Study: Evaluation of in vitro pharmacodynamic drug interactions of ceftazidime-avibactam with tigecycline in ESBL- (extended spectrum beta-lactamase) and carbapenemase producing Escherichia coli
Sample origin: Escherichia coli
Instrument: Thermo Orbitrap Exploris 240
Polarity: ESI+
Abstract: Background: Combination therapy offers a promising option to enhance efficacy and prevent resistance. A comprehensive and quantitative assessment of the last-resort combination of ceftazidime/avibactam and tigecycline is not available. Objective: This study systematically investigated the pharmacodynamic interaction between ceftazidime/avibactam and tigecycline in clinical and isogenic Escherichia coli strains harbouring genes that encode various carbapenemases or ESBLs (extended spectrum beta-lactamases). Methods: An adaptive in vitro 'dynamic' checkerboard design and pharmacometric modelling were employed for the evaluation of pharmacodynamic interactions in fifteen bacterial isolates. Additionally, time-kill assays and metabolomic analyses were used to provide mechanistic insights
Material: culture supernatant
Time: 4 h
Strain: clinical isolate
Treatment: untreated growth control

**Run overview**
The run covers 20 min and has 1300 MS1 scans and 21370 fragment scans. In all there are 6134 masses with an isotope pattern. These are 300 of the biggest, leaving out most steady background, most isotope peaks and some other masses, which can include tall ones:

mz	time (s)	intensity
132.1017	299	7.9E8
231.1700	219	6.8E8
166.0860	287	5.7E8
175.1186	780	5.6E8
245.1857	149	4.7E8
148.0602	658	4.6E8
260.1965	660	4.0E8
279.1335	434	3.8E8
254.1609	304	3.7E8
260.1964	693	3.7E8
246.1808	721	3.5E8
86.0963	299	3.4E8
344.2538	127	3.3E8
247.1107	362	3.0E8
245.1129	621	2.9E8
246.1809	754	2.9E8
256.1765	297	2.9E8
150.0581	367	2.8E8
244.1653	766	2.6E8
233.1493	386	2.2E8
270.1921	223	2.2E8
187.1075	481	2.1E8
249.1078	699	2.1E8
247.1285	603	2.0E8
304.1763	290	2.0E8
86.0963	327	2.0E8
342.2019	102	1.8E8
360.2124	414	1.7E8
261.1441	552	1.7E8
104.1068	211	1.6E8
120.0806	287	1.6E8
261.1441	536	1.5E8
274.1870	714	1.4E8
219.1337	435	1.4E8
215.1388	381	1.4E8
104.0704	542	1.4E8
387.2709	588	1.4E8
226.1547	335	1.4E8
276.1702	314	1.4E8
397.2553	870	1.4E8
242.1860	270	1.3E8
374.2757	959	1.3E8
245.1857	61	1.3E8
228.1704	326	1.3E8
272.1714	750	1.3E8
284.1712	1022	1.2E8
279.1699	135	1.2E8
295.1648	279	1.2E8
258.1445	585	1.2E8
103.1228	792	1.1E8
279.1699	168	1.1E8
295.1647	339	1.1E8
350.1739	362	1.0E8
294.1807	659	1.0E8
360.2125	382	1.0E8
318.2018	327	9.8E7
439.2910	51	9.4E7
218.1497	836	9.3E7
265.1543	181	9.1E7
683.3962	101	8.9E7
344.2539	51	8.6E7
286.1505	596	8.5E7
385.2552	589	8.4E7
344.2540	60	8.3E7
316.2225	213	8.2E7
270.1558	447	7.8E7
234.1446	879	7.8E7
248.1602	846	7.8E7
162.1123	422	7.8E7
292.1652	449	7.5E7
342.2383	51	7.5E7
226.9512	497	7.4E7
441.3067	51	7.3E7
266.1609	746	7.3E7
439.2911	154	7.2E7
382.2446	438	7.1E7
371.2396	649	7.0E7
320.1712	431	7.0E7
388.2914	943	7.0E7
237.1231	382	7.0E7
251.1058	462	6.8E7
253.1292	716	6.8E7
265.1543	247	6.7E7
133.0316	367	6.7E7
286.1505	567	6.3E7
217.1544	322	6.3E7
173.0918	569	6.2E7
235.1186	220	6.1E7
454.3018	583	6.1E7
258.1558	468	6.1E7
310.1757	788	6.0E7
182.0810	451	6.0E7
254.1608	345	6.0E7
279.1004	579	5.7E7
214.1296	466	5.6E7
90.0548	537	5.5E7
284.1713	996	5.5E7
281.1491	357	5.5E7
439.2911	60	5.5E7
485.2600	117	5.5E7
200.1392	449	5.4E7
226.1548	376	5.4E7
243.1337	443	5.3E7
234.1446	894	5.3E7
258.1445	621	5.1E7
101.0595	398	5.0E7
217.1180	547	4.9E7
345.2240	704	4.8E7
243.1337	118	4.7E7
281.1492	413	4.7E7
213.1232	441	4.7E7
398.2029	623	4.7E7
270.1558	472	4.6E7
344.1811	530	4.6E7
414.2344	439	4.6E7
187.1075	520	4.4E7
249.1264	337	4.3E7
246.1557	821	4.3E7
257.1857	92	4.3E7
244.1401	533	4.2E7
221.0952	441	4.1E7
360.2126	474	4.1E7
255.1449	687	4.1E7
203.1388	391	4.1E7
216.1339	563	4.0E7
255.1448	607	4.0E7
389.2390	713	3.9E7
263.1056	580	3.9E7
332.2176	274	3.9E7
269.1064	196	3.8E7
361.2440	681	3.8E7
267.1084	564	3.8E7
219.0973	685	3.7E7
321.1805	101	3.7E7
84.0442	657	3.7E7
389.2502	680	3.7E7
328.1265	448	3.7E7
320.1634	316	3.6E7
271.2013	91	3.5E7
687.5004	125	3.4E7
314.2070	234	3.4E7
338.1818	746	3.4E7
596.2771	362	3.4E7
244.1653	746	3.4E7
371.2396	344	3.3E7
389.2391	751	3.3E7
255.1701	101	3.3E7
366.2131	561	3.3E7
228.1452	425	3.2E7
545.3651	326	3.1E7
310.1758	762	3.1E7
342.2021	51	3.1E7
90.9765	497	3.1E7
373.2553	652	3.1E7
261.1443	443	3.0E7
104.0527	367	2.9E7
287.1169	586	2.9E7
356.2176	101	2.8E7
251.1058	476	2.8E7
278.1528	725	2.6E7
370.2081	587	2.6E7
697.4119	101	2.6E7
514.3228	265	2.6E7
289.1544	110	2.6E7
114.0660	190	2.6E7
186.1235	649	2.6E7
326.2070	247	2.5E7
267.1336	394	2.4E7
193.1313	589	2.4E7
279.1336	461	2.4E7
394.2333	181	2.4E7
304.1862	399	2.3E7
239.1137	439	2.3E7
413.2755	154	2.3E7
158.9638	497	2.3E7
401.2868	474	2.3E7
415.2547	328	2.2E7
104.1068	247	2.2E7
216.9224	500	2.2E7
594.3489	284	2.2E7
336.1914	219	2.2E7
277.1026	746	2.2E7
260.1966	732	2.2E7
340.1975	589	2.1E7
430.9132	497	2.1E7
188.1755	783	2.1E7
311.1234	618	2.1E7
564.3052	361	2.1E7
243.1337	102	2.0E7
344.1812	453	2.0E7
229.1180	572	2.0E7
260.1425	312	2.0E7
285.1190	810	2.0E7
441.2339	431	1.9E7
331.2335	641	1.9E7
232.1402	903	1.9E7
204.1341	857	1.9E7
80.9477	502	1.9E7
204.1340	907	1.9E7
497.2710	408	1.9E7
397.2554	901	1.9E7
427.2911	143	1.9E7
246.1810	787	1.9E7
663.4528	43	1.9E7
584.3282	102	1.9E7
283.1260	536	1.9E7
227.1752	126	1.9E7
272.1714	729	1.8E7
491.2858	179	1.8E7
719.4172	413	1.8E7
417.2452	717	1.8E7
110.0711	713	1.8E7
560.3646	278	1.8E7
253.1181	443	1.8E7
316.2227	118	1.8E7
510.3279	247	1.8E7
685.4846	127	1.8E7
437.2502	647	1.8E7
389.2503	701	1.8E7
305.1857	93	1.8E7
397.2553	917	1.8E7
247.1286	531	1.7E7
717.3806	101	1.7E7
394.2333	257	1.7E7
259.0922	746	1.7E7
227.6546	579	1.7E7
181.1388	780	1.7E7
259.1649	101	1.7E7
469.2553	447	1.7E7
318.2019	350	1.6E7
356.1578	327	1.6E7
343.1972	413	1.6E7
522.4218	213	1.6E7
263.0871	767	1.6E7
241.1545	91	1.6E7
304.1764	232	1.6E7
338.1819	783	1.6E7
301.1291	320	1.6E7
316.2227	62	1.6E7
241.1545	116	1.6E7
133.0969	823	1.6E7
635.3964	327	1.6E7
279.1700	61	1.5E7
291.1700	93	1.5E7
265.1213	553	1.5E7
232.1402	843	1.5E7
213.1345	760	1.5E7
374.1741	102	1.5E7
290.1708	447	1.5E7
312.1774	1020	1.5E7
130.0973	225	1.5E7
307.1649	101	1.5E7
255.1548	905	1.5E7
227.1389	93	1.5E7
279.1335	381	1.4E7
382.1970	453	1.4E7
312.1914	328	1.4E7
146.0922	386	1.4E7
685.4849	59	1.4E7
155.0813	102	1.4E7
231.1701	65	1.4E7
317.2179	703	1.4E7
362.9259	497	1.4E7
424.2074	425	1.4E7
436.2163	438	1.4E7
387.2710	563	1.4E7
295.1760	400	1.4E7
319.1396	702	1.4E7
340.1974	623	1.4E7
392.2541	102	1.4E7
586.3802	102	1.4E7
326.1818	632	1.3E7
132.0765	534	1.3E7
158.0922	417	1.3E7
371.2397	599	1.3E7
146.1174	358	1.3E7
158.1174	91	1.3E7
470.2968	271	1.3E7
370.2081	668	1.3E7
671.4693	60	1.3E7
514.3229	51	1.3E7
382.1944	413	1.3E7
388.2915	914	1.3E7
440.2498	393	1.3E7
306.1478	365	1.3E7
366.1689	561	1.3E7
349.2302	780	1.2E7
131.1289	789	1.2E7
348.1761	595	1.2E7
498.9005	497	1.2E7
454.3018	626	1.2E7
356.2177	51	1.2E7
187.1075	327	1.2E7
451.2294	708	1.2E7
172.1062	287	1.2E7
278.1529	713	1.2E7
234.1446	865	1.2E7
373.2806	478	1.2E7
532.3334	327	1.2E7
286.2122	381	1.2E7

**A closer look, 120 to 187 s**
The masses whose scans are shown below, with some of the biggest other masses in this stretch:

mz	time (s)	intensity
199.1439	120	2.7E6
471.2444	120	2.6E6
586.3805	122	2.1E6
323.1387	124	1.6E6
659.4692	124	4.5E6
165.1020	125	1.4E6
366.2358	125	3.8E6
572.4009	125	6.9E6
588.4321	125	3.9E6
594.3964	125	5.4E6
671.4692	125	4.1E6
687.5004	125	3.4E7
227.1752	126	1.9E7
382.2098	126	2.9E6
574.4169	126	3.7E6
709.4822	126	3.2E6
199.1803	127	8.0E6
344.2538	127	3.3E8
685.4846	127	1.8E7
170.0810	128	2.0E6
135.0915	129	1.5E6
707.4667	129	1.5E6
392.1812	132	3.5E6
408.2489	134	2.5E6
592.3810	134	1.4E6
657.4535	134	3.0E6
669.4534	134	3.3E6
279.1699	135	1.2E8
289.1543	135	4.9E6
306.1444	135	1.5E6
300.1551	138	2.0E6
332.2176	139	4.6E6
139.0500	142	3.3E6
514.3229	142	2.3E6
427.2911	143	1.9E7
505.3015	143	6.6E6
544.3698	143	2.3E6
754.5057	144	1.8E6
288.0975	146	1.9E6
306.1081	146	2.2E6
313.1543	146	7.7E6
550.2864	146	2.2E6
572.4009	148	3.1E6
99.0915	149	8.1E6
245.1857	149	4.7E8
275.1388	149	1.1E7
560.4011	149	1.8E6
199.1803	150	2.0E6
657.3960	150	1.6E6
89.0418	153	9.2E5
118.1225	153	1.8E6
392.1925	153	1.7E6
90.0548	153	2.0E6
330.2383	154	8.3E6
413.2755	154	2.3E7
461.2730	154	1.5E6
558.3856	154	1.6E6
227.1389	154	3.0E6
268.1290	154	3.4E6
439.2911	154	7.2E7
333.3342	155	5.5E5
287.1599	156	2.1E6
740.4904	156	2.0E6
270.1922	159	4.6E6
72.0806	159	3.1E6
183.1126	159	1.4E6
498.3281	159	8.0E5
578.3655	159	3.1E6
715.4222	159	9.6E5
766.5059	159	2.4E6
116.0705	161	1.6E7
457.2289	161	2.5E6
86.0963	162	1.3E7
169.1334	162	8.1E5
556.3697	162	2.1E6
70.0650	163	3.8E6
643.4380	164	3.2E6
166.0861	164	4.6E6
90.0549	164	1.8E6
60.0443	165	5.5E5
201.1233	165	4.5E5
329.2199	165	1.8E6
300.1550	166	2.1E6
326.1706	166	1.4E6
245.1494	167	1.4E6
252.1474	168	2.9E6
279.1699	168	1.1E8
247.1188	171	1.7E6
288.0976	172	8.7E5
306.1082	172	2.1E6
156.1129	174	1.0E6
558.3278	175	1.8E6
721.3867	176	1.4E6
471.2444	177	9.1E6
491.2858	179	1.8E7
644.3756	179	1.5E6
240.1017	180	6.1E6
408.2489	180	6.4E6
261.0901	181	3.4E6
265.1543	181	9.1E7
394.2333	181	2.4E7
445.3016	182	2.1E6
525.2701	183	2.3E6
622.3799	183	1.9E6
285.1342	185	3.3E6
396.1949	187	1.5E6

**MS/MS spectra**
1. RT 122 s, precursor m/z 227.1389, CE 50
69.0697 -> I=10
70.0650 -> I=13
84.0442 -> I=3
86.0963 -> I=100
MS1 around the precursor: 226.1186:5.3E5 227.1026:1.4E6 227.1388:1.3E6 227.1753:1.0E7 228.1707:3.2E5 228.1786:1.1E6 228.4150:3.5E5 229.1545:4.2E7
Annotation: C11H19N2O3+; most likely C11H18N2O3 as [M+H]+. No structure assigned. Confidence 0.72. Likely class: Carboxylic acids and derivatives. The spectrum may be mixed.
Peaks: 86.0963 C5H12N+ (loss of C6H7NO3); 70.0650 C4H8N+ (loss of C7H11NO3); 69.0697 C5H9+ (loss of C6H10N2O3)
Chance of each structure for C11H18N2O3 [M+H]+: 0.10 CC(C)CC1N=C(O)C2CCC(O)N2C1=O; 0.90 something else

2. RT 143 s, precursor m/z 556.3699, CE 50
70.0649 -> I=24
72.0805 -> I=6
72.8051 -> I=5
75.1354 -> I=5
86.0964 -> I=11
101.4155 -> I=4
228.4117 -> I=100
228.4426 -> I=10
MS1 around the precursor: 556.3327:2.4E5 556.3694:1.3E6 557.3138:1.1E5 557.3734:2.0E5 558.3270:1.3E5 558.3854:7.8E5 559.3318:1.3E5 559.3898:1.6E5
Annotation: Ion formula probably C27H50N5O7+. Much of the strong signal is not assigned to this ion.

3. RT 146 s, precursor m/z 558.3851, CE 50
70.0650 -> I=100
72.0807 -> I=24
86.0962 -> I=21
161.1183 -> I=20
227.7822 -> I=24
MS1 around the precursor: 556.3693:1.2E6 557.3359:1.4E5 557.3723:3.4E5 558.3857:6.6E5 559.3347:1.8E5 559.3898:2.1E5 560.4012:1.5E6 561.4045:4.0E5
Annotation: Low-mass fragments fit 86.0962 C5H12N+, 72.0807 C4H10N+, 70.0650 C4H8N+.

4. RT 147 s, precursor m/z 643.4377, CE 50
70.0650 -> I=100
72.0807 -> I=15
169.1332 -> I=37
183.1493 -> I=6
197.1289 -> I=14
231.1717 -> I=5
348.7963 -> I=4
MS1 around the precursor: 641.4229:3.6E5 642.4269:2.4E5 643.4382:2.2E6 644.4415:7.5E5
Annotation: Ion formula probably C31H59N6O8+. Confidence 0.57.
Peaks: 197.1289 C10H17N2O2+; 183.1493 C10H19N2O+; 169.1332 C9H17N2O+; 72.0807 C4H10N+; 70.0650 C4H8N+

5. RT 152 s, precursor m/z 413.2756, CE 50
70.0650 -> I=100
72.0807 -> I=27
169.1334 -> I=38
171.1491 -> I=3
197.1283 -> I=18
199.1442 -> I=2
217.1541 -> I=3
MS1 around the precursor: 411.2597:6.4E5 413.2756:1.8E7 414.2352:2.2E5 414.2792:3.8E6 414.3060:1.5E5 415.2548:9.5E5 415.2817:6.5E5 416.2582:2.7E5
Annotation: C20H37N4O5+; most likely C20H36N4O5 as [M+H]+. No structure assigned. Confidence 1.00. Likely class: Polypeptides.
Peaks: 197.1283 C10H17N2O2+; 169.1334 C9H17N2O+; 72.0807 C4H10N+; 70.0650 C4H8N+
Chance of each structure for C20H36N4O5 [M+H]+: 0.20 CC(C)C(NC(=O)C(NC(=O)C(NC(=O)C1CCCN1)C(C)C)C(C)C)C(=O)O (in silico); 0.80 something else

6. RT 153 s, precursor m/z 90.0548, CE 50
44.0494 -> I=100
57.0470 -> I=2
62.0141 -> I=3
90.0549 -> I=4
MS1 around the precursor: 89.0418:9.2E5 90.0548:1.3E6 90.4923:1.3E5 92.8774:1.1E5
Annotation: The ion is C3H8NO2+. Confidence 1.00.
Peaks: 90.0549 C3H8NO2+ (precursor); 44.0494 C2H6N+ (loss of CH2O2)
Chance of each structure for C3H7NO2 [M+H]+: 0.07 Alanine, CC(N)C(=O)O; 0.05 Sarcosine, CNCC(=O)O; 0.04 beta-Alanine, NCCC(=O)O; 0.84 something else

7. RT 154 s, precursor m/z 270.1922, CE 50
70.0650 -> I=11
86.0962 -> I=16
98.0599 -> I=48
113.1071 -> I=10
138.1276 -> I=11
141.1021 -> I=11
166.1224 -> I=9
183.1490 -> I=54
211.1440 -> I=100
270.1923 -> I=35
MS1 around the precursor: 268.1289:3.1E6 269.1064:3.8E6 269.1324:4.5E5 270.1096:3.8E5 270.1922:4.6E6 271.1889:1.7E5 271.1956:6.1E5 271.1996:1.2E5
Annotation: C12H24N5O2+; most likely C12H23N5O2 as [M+H]+. No structure assigned. Confidence 1.00. Likely class: Carboxylic acids and derivatives.
Peaks: 270.1923 C12H24N5O2+ (precursor); 211.1440 C11H19N2O2+ (loss of CH5N3); 183.1490 C10H19N2O+ (loss of C2H5N3O); 166.1224 C10H16NO+ (loss of C2H8N4O); 141.1021 C7H13N2O+ (loss of C5H11N3O); 138.1276 C9H16N+ (loss of C3H8N4O2); 113.1071 C6H13N2+ (loss of C6H11N3O2); 98.0599 C5H8NO+ (loss of C7H16N4O); 86.0962 C5H12N+ (loss of C7H12N4O2); 70.0650 C4H8N+
Chance of each structure for C12H23N5O2 [M+H]+: 0.44 cyclo(L-Leu-Arg), CC(C)CC1NC(=O)C(CCCNC(=N)N)NC1=O; 0.07 CCC(C)C1NC(=O)C(CCCNC(=N)N)NC1=O (in silico); 0.49 something else

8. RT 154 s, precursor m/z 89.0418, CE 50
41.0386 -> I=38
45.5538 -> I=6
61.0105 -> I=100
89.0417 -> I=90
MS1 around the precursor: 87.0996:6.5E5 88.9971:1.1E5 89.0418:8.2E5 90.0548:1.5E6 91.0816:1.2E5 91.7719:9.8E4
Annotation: C4H9S+; most likely C4H8S as [M+H]+. No structure assigned. Confidence 0.79.
Peaks: 89.0417 C4H9S+ (precursor); 61.0105 C2H5S+ (loss of C2H4); 41.0386 C3H5+ (loss of CH4S)
Chance of each structure for C4H8S [M+H]+: 0.15 Tetrahydrothiophene, C1CCSC1; 0.08 1-ethylidenethiirane, CC=S1CC1; 0.77 something else

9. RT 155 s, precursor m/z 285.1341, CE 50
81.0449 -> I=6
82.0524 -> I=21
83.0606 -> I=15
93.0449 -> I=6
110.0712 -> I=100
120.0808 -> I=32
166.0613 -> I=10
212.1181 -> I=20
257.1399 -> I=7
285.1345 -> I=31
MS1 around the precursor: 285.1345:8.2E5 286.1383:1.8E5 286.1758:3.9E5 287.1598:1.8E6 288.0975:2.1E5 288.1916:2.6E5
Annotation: Likely CYCLO(-HIS-PHE), O=C1NC(Cc2cnc[nH]2)C(=O)NC1Cc1ccccc1 or a close isomer (C15H16N4O2, [M+H]+). Confidence 0.71. Likely class: Carboxylic acids and derivatives.
Peaks: 285.1345 C15H17N4O2+ (precursor); 257.1399 C14H17N4O+ (loss of CO); 212.1181 C13H14N3+ (loss of C2H3NO2); 166.0613 C7H8N3O2+ (loss of C8H9N); 120.0808 C8H10N+ (loss of C7H7N3O2); 110.0712 C5H8N3+ (loss of C10H9NO2); 93.0449 C5H5N2+ (loss of C10H12N2O2); 83.0606 C4H7N2+; 81.0449 C4H5N2+

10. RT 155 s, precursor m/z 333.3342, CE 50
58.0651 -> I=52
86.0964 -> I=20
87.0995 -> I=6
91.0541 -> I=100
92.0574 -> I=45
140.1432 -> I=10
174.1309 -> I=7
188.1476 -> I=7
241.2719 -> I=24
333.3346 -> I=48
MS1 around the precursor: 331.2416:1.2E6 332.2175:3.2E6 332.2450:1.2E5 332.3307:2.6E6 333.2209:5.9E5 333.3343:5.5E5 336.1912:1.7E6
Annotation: Likely Benzyl-dimethyl-tetradecylammonium, CCCCCCCCCCCCCC[N+](C)(C)Cc1ccccc1 or a close isomer (C23H42N, [M]+). Confidence 0.90. Likely class: Benzene and substituted derivatives. The selected precursor is its M+1 isotope peak. The spectrum may be mixed.

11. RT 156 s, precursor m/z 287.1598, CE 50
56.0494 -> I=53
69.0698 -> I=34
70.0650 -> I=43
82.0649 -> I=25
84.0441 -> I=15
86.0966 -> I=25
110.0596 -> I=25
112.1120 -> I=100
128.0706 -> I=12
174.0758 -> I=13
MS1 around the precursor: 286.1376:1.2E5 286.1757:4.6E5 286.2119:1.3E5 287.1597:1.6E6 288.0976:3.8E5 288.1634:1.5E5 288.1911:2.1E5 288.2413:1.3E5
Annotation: The ion is C13H23N2O5+. Confidence 0.92. Likely class: Carboxylic acids and derivatives.
Peaks: 174.0758 C7H12NO4+ (loss of C6H11NO); 128.0706 C6H10NO2+ (loss of C7H13NO3); 112.1120 C7H14N+ (loss of C6H9NO5); 110.0596 C6H8NO+ (loss of C7H15NO4); 86.0966 C5H12N+; 84.0441 C4H6NO+; 82.0649 C5H8N+; 70.0650 C4H8N+; 69.0698 C5H9+; 56.0494 C3H6N+

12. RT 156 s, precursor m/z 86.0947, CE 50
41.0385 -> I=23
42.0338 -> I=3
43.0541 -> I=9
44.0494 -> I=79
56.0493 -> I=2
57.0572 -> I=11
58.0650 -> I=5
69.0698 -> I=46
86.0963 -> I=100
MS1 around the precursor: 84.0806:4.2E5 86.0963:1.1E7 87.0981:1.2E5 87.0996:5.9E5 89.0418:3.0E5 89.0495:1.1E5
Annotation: C5H12N+; most likely C5H11N as [M+H]+. No structure assigned. Confidence 0.83.
Peaks: 86.0963 C5H12N+ (precursor); 69.0698 C5H9+ (loss of NH3); 58.0650 C3H8N+ (loss of C2H4); 44.0494 C2H6N+ (loss of C3H6); 43.0541 C3H7+ (loss of C2H5N); 41.0385 C3H5+ (loss of C2H7N)
Chance of each structure for C5H11N [M+H]+: 0.11 Piperidine, C1CCNCC1; 0.89 something else

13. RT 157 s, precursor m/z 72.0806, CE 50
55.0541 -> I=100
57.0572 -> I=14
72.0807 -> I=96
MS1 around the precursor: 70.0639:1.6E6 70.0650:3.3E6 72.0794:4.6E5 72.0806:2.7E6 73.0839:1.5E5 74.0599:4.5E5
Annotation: The ion is C4H10N+. May be an in-source fragment. Confidence 1.00.
Peaks: 72.0807 C4H10N+ (precursor); 55.0541 C4H7+ (loss of NH3)

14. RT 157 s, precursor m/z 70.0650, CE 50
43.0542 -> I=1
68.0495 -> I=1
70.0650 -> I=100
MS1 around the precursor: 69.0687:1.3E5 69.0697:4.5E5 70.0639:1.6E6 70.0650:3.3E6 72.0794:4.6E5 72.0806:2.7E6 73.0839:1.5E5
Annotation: The ion is C4H8N+. Confidence 0.99.
Peaks: 70.0650 C4H8N+ (precursor); 43.0542 C3H7+ (loss of HCN)

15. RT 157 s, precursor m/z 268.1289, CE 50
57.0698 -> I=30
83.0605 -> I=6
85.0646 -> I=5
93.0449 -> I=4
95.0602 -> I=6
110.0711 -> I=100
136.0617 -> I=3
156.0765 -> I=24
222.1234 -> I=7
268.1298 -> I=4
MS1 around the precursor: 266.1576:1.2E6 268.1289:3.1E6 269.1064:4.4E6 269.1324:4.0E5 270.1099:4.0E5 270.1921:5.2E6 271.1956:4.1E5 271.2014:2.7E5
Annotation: C12H18N3O4+; most likely C12H17N3O4 as [M+H]+. No structure assigned. Confidence 0.95. Likely class: Carboxylic acids and derivatives.
Peaks: 268.1298 C12H18N3O4+ (precursor); 222.1234 C11H16N3O2+ (loss of CH2O2); 156.0765 C6H10N3O2+ (loss of C6H8O2); 110.0711 C5H8N3+ (loss of C7H10O4); 95.0602 C5H7N2+ (loss of C7H11NO4); 93.0449 C5H5N2+ (loss of C7H13NO4); 85.0646 C5H9O+ (loss of C7H9N3O3); 83.0605 C4H7N2+ (loss of C8H11NO4); 57.0698 C4H9+

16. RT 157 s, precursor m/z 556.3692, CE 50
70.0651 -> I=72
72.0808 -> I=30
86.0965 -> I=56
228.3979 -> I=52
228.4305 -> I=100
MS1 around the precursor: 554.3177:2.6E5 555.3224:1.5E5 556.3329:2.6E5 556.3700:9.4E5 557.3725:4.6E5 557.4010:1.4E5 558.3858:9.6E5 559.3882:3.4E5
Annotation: Ion formula probably C27H50N5O7+. Confidence 0.57.
Peaks: 86.0965 C5H12N+; 72.0808 C4H10N+; 70.0651 C4H8N+

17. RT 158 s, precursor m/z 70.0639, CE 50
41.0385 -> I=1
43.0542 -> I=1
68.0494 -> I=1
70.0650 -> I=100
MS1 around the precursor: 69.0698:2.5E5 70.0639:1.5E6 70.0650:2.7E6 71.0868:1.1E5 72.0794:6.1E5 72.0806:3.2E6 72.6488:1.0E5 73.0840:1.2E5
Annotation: Ion formula probably C4H8N+. Confidence 0.88.
Peaks: 70.0650 C4H8N+ (precursor); 43.0542 C3H7+ (loss of HCN); 41.0385 C3H5+ (loss of CH3N)

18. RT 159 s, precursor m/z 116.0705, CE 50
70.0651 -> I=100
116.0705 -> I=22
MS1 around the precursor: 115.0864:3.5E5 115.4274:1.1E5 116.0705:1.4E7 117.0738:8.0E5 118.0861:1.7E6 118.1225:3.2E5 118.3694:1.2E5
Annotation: [M+H]+ of C5H9NO2: Proline, O=C(O)C1CCCN1. Confidence 0.90. Likely class: Carboxylic acids and derivatives. This scan alone may not settle the call.
Peaks: 116.0705 C5H10NO2+ (precursor); 70.0651 C4H8N+ pyrrolinium (proline/pyrrolidine immonium)
Chance of each structure for C5H9NO2 [M+H]+: 0.90 Proline, O=C(O)C1CCCN1; 0.10 something else

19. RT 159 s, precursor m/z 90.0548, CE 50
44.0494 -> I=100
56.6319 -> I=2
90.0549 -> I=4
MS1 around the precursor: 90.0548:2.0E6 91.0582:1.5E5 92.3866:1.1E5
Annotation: C3H8NO2+; most likely C3H7NO2 as [M+H]+. No structure assigned. This scan alone may not settle the call. Confidence 0.78.
Peaks: 90.0549 C3H8NO2+ (precursor); 44.0494 C2H6N+ (loss of CH2O2)
Chance of each structure for C3H7NO2 [M+H]+: 0.28 Alanine, CC(N)C(=O)O; 0.72 something else

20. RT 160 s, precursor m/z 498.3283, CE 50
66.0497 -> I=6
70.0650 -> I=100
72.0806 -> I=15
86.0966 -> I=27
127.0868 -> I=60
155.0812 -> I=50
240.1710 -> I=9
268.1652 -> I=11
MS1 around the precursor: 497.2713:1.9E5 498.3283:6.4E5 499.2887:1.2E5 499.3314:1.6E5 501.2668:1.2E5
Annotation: The ion is C24H44N5O6+. Confidence 0.99. Likely class: Polypeptides.
Peaks: 268.1652 C13H22N3O3+; 240.1710 C12H22N3O2+; 155.0812 C7H11N2O2+; 127.0868 C6H11N2O+; 86.0966 C5H12N+; 72.0806 C4H10N+; 70.0650 C4H8N+

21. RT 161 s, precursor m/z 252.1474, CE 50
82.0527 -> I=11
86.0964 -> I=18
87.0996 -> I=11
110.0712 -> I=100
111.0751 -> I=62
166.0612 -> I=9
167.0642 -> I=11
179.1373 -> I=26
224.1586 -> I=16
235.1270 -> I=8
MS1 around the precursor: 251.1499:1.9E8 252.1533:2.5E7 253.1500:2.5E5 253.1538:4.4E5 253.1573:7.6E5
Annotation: Low-mass fragments fit 110.0712 C5H8N3+, 86.0964 C5H12N+. The spectrum may be mixed.

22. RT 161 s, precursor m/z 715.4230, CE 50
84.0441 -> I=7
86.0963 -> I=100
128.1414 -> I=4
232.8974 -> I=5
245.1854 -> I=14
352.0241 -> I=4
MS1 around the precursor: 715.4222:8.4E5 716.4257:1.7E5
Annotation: Low-mass fragments fit 86.0963 C5H12N+, 84.0441 C4H6NO+.

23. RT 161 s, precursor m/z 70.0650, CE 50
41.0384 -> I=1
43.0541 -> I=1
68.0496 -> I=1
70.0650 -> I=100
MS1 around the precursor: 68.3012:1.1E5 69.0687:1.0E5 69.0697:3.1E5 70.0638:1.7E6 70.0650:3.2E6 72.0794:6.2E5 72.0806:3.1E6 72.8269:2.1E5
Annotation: The ion is C4H8N+. Confidence 0.99.
Peaks: 70.0650 C4H8N+ (precursor); 43.0541 C3H7+ (loss of HCN); 41.0384 C3H5+ (loss of CH3N)

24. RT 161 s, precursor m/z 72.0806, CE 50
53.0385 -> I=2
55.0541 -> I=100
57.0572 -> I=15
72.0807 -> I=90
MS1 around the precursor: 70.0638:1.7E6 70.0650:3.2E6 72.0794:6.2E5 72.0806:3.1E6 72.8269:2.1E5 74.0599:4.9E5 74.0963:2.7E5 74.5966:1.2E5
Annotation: The ion is C4H10N+. May be an in-source fragment. Confidence 1.00.
Peaks: 72.0807 C4H10N+ (precursor); 55.0541 C4H7+ (loss of NH3)

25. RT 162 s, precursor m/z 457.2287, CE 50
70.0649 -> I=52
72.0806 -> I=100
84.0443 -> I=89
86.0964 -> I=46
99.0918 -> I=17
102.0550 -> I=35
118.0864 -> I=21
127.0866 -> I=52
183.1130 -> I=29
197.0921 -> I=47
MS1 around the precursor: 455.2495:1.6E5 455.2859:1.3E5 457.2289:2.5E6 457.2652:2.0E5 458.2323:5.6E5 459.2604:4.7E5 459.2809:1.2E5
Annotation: Formula candidates: C20H33N4O8+, score 0.74. Top candidate: [M+H]+ of C20H32N4O8. If C20H33N4O8+: assigned product ions: 197.0921 C9H13N2O3+, 183.1130 C9H15N2O2+, 127.0866 C6H11N2O+, 118.0864 C5H12NO2+, 102.0550 C4H8NO2+, 99.0918 C5H11N2+, 86.0964 C5H12N+, 84.0443 C4H6NO+, 72.0806 C4H10N+, 70.0649 C4H8N+.

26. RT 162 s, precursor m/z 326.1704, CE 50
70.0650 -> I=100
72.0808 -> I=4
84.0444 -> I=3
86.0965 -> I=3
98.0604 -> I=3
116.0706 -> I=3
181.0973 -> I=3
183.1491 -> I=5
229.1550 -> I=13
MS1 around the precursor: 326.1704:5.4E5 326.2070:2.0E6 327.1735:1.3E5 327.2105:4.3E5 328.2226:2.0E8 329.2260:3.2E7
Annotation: C15H24N3O5+; most likely C15H23N3O5 as [M+H]+. No structure assigned. Confidence 0.77. The spectrum may be mixed.
Peaks: 229.1550 C11H21N2O3+ (loss of C4H3NO2); 183.1491 C10H19N2O+ (loss of C5H5NO4); 72.0808 C4H10N+; 70.0650 C4H8N+
Chance of each structure for C15H23N3O5 [M+H]+: 0.10 CC(C)C(NC(=O)C1CCCN1C(=O)C1CCC(=O)N1)C(=O)O (in silico); 0.90 something else

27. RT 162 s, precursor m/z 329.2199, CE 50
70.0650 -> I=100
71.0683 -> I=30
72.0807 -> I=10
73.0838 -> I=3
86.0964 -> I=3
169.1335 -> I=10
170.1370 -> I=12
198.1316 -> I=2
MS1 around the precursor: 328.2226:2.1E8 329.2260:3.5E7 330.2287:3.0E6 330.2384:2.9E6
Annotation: Low-mass fragments fit 169.1335 C9H17N2O+, 72.0807 C4H10N+, 70.0650 C4H8N+. The spectrum may be mixed.

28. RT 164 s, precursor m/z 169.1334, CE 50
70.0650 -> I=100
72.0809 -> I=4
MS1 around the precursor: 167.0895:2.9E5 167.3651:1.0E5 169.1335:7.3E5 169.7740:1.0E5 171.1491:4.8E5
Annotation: The ion is C9H17N2O+. May be an in-source fragment. Confidence 1.00.
Peaks: 72.0809 C4H10N+ (loss of C5H7NO); 70.0650 C4H8N+ (loss of C5H9NO)

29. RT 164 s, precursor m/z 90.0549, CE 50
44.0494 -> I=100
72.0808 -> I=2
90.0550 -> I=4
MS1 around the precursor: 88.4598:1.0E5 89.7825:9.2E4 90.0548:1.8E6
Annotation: [M+H]+ of C3H7NO2; best candidate, uncertain: Alanine, CC(N)C(=O)O. Confidence 0.51. Likely class: Carboxylic acids and derivatives.
Peaks: 90.0550 C3H8NO2+ (precursor); 44.0494 C2H6N+ (loss of CH2O2)
Chance of each structure for C3H7NO2 [M+H]+: 0.51 Alanine, CC(N)C(=O)O; 0.13 Sarcosine, CNCC(=O)O; 0.36 something else

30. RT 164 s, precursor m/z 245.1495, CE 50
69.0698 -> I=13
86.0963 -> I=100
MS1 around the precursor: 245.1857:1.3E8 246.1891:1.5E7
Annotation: C11H21N2O4+; most likely C11H20N2O4 as [M+H]+. No structure assigned. Confidence 0.97. Likely class: Carboxylic acids and derivatives.
Peaks: 86.0963 C5H12N+ (loss of C6H9NO4); 69.0698 C5H9+ (loss of C6H12N2O4)

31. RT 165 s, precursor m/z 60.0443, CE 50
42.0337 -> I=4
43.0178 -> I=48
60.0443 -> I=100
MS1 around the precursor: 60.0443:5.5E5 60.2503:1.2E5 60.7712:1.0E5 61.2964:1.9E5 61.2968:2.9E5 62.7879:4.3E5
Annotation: The ion is C2H6NO+. Confidence 0.99.
Peaks: 60.0443 C2H6NO+ (precursor); 43.0178 C2H3O+ (loss of NH3); 42.0337 C2H4N+ (loss of H2O)
Chance of each structure for C2H5NO [M+H]+: 0.04 N-Methylformamide, CNC=O; 0.03 Acetamide, CC(N)=O; 0.03 Aminoacetaldehyde, NCC=O; 0.90 something else

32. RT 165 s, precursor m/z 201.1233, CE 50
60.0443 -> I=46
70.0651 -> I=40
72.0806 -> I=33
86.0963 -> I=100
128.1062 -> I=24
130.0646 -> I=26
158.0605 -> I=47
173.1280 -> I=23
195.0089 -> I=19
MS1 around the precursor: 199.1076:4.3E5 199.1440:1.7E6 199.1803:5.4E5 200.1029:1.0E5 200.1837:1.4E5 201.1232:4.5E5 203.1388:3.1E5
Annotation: The ion is C9H17N2O3+. Confidence 1.00.
Peaks: 173.1280 C8H17N2O2+ (loss of CO); 130.0646 C9H8N+; 128.1062 C7H14NO+ (loss of C2H3NO2); 86.0963 C5H12N+ (loss of C4H5NO3); 72.0806 C4H10N+ (loss of C5H7NO3); 70.0651 C4H8N+ (loss of C5H9NO3); 60.0443 C2H6NO+ (loss of C7H11NO2)

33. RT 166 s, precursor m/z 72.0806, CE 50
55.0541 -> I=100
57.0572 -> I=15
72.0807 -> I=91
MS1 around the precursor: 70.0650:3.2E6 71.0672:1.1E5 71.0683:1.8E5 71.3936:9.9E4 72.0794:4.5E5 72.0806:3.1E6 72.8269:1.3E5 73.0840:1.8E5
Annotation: The ion is C4H10N+. May be an in-source fragment. Confidence 1.00.
Peaks: 72.0807 C4H10N+ (precursor); 55.0541 C4H7+ (loss of NH3)

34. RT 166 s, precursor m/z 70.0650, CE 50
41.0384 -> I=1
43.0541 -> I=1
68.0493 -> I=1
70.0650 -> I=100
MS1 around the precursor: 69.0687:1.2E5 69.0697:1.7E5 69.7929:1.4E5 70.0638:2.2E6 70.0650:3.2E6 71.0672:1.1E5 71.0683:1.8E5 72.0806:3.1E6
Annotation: The ion is C4H8N+. May be an in-source fragment. Confidence 0.99.
Peaks: 70.0650 C4H8N+ (precursor); 43.0541 C3H7+ (loss of HCN); 41.0384 C3H5+ (loss of CH3N)

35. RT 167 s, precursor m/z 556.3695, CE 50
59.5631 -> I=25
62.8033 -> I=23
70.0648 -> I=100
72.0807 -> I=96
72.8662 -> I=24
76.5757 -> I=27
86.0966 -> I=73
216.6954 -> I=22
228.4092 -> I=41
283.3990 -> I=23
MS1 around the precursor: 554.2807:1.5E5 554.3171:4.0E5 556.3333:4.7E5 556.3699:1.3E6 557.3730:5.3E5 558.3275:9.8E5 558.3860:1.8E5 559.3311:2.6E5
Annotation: Ion formula probably C27H50N5O7+. Confidence 0.57.
Peaks: 86.0966 C5H12N+; 72.0807 C4H10N+; 70.0648 C4H8N+

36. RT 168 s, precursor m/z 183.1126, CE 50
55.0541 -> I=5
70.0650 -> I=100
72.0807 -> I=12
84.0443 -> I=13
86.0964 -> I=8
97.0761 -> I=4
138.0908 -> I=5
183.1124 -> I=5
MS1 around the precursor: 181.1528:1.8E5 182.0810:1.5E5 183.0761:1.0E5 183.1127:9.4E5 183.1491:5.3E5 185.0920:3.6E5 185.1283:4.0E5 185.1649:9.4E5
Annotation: The ion is C9H15N2O2+. Confidence 0.97.
Peaks: 183.1124 C9H15N2O2+ (precursor); 138.0908 C8H12NO+ (loss of CH3NO); 86.0964 C5H12N+ (loss of C4H3NO2); 84.0443 C4H6NO+ (loss of C5H9NO); 72.0807 C4H10N+ (loss of C5H5NO2); 70.0650 C4H8N+ (loss of C5H7NO2); 55.0541 C4H7+ (loss of C5H8N2O2)

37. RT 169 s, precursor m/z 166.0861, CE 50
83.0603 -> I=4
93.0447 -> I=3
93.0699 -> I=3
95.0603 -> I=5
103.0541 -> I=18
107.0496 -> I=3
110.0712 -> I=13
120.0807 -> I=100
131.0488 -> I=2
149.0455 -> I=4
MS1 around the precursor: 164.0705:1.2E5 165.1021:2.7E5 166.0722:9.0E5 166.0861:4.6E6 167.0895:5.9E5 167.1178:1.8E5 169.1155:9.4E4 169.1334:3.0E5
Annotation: The ion is C9H12NO2+. Confidence 1.00. Likely class: Carboxylic acids and derivatives. May be an in-source fragment.
Peaks: 120.0807 C8H10N+ (loss of CH2O2); 103.0541 C8H7+ (loss of CH5NO2)

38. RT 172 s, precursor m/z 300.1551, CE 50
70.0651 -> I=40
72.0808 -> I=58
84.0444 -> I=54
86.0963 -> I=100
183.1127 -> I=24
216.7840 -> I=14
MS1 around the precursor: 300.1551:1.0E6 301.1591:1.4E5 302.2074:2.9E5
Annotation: C13H22N3O5+; most likely C13H21N3O5 as [M+H]+. No structure assigned. Confidence 0.74.
Peaks: 183.1127 C9H15N2O2+ (loss of C4H7NO3); 86.0963 C5H12N+; 84.0444 C4H6NO+; 72.0808 C4H10N+; 70.0651 C4H8N+
Chance of each structure for C13H21N3O5 [M+H]+: 0.16 CC(NC(=O)C(NC(=O)C1CCC(=O)N1)C(C)C)C(=O)O (in silico); 0.03 CC(NC(=O)C1CCC(=O)N1)C(=O)NC(C(=O)O)C(C)C (in silico); 0.81 something else

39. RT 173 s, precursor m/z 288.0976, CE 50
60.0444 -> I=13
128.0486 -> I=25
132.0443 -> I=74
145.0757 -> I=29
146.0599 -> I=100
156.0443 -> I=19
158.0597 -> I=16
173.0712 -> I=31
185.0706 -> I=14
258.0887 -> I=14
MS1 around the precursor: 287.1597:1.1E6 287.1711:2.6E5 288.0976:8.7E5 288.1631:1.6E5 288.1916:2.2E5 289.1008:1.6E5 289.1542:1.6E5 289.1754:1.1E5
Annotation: C14H14N3O4+; most likely C14H13N3O4 as [M+H]+. No structure assigned. Confidence 0.78.
Peaks: 185.0706 C11H9N2O+ (loss of C3H5NO3); 173.0712 C10H9N2O+ (loss of C4H5NO3); 158.0597 C10H8NO+ (loss of C4H6N2O3); 156.0443 C10H6NO+ (loss of C4H8N2O3); 146.0599 C9H8NO+ (loss of C5H6N2O3); 145.0757 C9H9N2+ (loss of C5H5NO4); 132.0443 C8H6NO+ (loss of C6H8N2O3); 128.0486 C9H6N+ (loss of C5H8N2O4); 60.0444 C2H6NO+

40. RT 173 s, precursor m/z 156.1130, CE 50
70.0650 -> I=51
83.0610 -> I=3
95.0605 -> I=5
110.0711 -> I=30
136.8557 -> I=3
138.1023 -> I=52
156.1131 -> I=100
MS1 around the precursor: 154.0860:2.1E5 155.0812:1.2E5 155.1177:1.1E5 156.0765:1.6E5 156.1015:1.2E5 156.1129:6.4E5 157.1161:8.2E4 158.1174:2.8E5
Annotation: C7H14N3O+; most likely C7H13N3O as [M+H]+. No structure assigned. Confidence 0.97.
Peaks: 156.1131 C7H14N3O+ (precursor); 138.1023 C7H12N3+ (loss of H2O); 110.0711 C5H8N3+ (loss of C2H6O); 95.0605 C5H7N2+ (loss of C2H7NO); 83.0610 C4H7N2+ (loss of C3H7NO); 70.0650 C4H8N+ (loss of C3H6N2O)

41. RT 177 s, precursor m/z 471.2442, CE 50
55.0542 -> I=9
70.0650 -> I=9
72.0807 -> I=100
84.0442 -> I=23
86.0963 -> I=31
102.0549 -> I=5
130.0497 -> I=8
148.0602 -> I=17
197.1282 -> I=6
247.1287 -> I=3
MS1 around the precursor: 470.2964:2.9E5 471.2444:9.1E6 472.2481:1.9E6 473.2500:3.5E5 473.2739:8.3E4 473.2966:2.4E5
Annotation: The ion is C21H35N4O8+. Confidence 0.90.
Peaks: 197.1282 C10H17N2O2+; 148.0602 C5H10NO4+; 130.0497 C5H8NO3+; 102.0549 C4H8NO2+; 86.0963 C5H12N+; 84.0442 C4H6NO+; 72.0807 C4H10N+; 70.0650 C4H8N+; 55.0542 C4H7+

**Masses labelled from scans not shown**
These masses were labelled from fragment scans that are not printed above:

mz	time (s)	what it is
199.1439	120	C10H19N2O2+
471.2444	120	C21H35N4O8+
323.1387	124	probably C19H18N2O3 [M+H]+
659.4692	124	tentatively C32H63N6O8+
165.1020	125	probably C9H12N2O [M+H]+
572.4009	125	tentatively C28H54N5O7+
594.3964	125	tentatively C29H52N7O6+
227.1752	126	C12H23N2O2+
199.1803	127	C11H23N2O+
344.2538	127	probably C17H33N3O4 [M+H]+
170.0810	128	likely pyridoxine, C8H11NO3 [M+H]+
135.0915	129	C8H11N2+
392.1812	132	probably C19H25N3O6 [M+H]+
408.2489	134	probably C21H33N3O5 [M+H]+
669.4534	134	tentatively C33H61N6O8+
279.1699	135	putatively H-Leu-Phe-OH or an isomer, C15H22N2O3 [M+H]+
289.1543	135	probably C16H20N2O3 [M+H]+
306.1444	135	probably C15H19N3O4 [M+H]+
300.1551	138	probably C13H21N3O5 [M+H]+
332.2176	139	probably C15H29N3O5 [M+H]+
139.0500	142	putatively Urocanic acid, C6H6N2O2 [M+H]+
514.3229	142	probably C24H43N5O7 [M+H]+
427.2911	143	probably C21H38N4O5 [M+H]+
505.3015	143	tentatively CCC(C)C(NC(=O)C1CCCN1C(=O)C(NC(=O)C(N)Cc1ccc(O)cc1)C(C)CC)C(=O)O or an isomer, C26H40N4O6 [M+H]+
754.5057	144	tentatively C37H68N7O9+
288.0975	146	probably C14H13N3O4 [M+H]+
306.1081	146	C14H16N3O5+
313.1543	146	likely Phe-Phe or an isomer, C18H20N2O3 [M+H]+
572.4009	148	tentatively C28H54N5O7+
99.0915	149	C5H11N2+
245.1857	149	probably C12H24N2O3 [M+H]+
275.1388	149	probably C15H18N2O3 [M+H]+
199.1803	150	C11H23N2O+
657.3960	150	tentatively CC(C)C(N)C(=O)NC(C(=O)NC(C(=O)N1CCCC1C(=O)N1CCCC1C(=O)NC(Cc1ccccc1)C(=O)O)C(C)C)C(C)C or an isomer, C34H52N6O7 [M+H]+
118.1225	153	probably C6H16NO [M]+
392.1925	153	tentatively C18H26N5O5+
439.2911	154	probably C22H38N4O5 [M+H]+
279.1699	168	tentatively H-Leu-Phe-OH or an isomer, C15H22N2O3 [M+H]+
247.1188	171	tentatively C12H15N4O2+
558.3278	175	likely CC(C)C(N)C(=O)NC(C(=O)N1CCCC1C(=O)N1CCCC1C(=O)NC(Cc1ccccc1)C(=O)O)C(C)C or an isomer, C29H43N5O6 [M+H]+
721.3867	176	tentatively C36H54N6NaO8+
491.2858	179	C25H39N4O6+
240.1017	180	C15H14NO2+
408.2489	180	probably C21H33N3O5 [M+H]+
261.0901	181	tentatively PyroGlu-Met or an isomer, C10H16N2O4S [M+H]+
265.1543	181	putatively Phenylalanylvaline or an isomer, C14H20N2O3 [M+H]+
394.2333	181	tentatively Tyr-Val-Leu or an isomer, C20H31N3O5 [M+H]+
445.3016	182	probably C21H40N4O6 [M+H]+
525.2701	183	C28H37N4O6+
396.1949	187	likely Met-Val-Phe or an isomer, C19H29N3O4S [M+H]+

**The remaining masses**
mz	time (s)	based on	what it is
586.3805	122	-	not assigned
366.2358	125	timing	probably [M+Na]+ of the molecule that gives 344.2538 (C17H33N3O4)
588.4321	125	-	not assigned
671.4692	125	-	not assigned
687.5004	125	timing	probably [2M+H]+ of the molecule that gives 344.2538 (C17H33N3O4)
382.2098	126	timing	probably [M+K]+ of the molecule that gives 344.2538 (C17H33N3O4)
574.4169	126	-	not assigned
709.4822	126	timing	probably [2M+Na]+ of the molecule that gives 344.2538 (C17H33N3O4)
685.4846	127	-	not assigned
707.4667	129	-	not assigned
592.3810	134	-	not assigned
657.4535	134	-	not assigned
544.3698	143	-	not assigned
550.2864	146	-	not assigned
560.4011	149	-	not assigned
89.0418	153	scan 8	probably C4H8S [M+H]+
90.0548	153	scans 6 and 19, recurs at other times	probably C3H7NO2 [M+H]+ (perhaps background, or a peak's tail)
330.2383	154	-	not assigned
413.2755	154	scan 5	probably C20H36N4O5 [M+H]+
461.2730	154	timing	probably [M+Na]+ of the molecule that gives 439.2911 (C22H38N4O5)
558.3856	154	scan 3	not assigned
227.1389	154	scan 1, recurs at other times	probably C11H18N2O3 [M+H]+ (the spectrum may be mixed) (perhaps background, or a peak's tail)
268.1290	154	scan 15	probably C12H17N3O4 [M+H]+
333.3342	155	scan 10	perhaps an isotope peak of C23H42N+
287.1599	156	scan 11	C13H23N2O5+
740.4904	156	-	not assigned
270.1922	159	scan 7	probably C12H23N5O2 [M+H]+
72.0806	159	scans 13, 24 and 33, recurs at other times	C4H10N+ (perhaps background, or a peak's tail)
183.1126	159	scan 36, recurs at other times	C9H15N2O2+ (perhaps background, or a peak's tail)
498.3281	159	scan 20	C24H44N5O6+
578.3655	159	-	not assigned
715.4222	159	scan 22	not assigned
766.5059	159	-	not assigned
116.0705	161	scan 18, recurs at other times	likely Proline, C5H9NO2 [M+H]+ (perhaps background, or a peak's tail)
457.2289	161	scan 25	not assigned
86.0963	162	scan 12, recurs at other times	probably C5H11N [M+H]+ (perhaps background, or a peak's tail)
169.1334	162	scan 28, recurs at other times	C9H17N2O+ (perhaps background, or a peak's tail)
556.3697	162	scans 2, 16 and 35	tentatively C27H50N5O7+ (the spectrum may be mixed)
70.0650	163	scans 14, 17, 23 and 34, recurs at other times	C4H8N+ (perhaps background, or a peak's tail)
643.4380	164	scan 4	tentatively C31H59N6O8+
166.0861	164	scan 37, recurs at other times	C9H12NO2+ (perhaps background, or a peak's tail)
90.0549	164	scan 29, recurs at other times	tentatively Alanine, C3H7NO2 [M+H]+ (perhaps background, or a peak's tail)
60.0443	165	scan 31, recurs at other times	C2H6NO+ (perhaps background, or a peak's tail)
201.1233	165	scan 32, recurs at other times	C9H17N2O3+ (perhaps background, or a peak's tail)
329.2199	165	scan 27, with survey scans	probably an isotope peak of 328.2227
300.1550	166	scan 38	probably C13H21N3O5 [M+H]+
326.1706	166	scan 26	probably C15H23N3O5 [M+H]+ (the spectrum may be mixed)
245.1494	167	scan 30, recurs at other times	probably C11H20N2O4 [M+H]+ (perhaps background, or a peak's tail)
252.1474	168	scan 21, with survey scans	probably an isotope peak of 251.1499
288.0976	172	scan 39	probably C14H13N3O4 [M+H]+
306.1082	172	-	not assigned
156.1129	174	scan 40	probably C7H13N3O [M+H]+
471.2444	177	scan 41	C21H35N4O8+
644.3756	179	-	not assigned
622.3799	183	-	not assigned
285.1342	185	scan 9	likely CYCLO(-HIS-PHE) or an isomer, C15H16N4O2 [M+H]+

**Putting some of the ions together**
- At 127 s, 5 masses probably come from one molecule, C17H33N3O4: 344.2538 [M+H]+, 366.2358 [M+Na]+, 382.2098 [M+K]+, 687.5004 [2M+H]+ and 709.4822 [2M+Na]+.
- At 154 s, 2 masses probably come from one molecule, C22H38N4O5: 439.2911 [M+H]+ and 461.2730 [M+Na]+.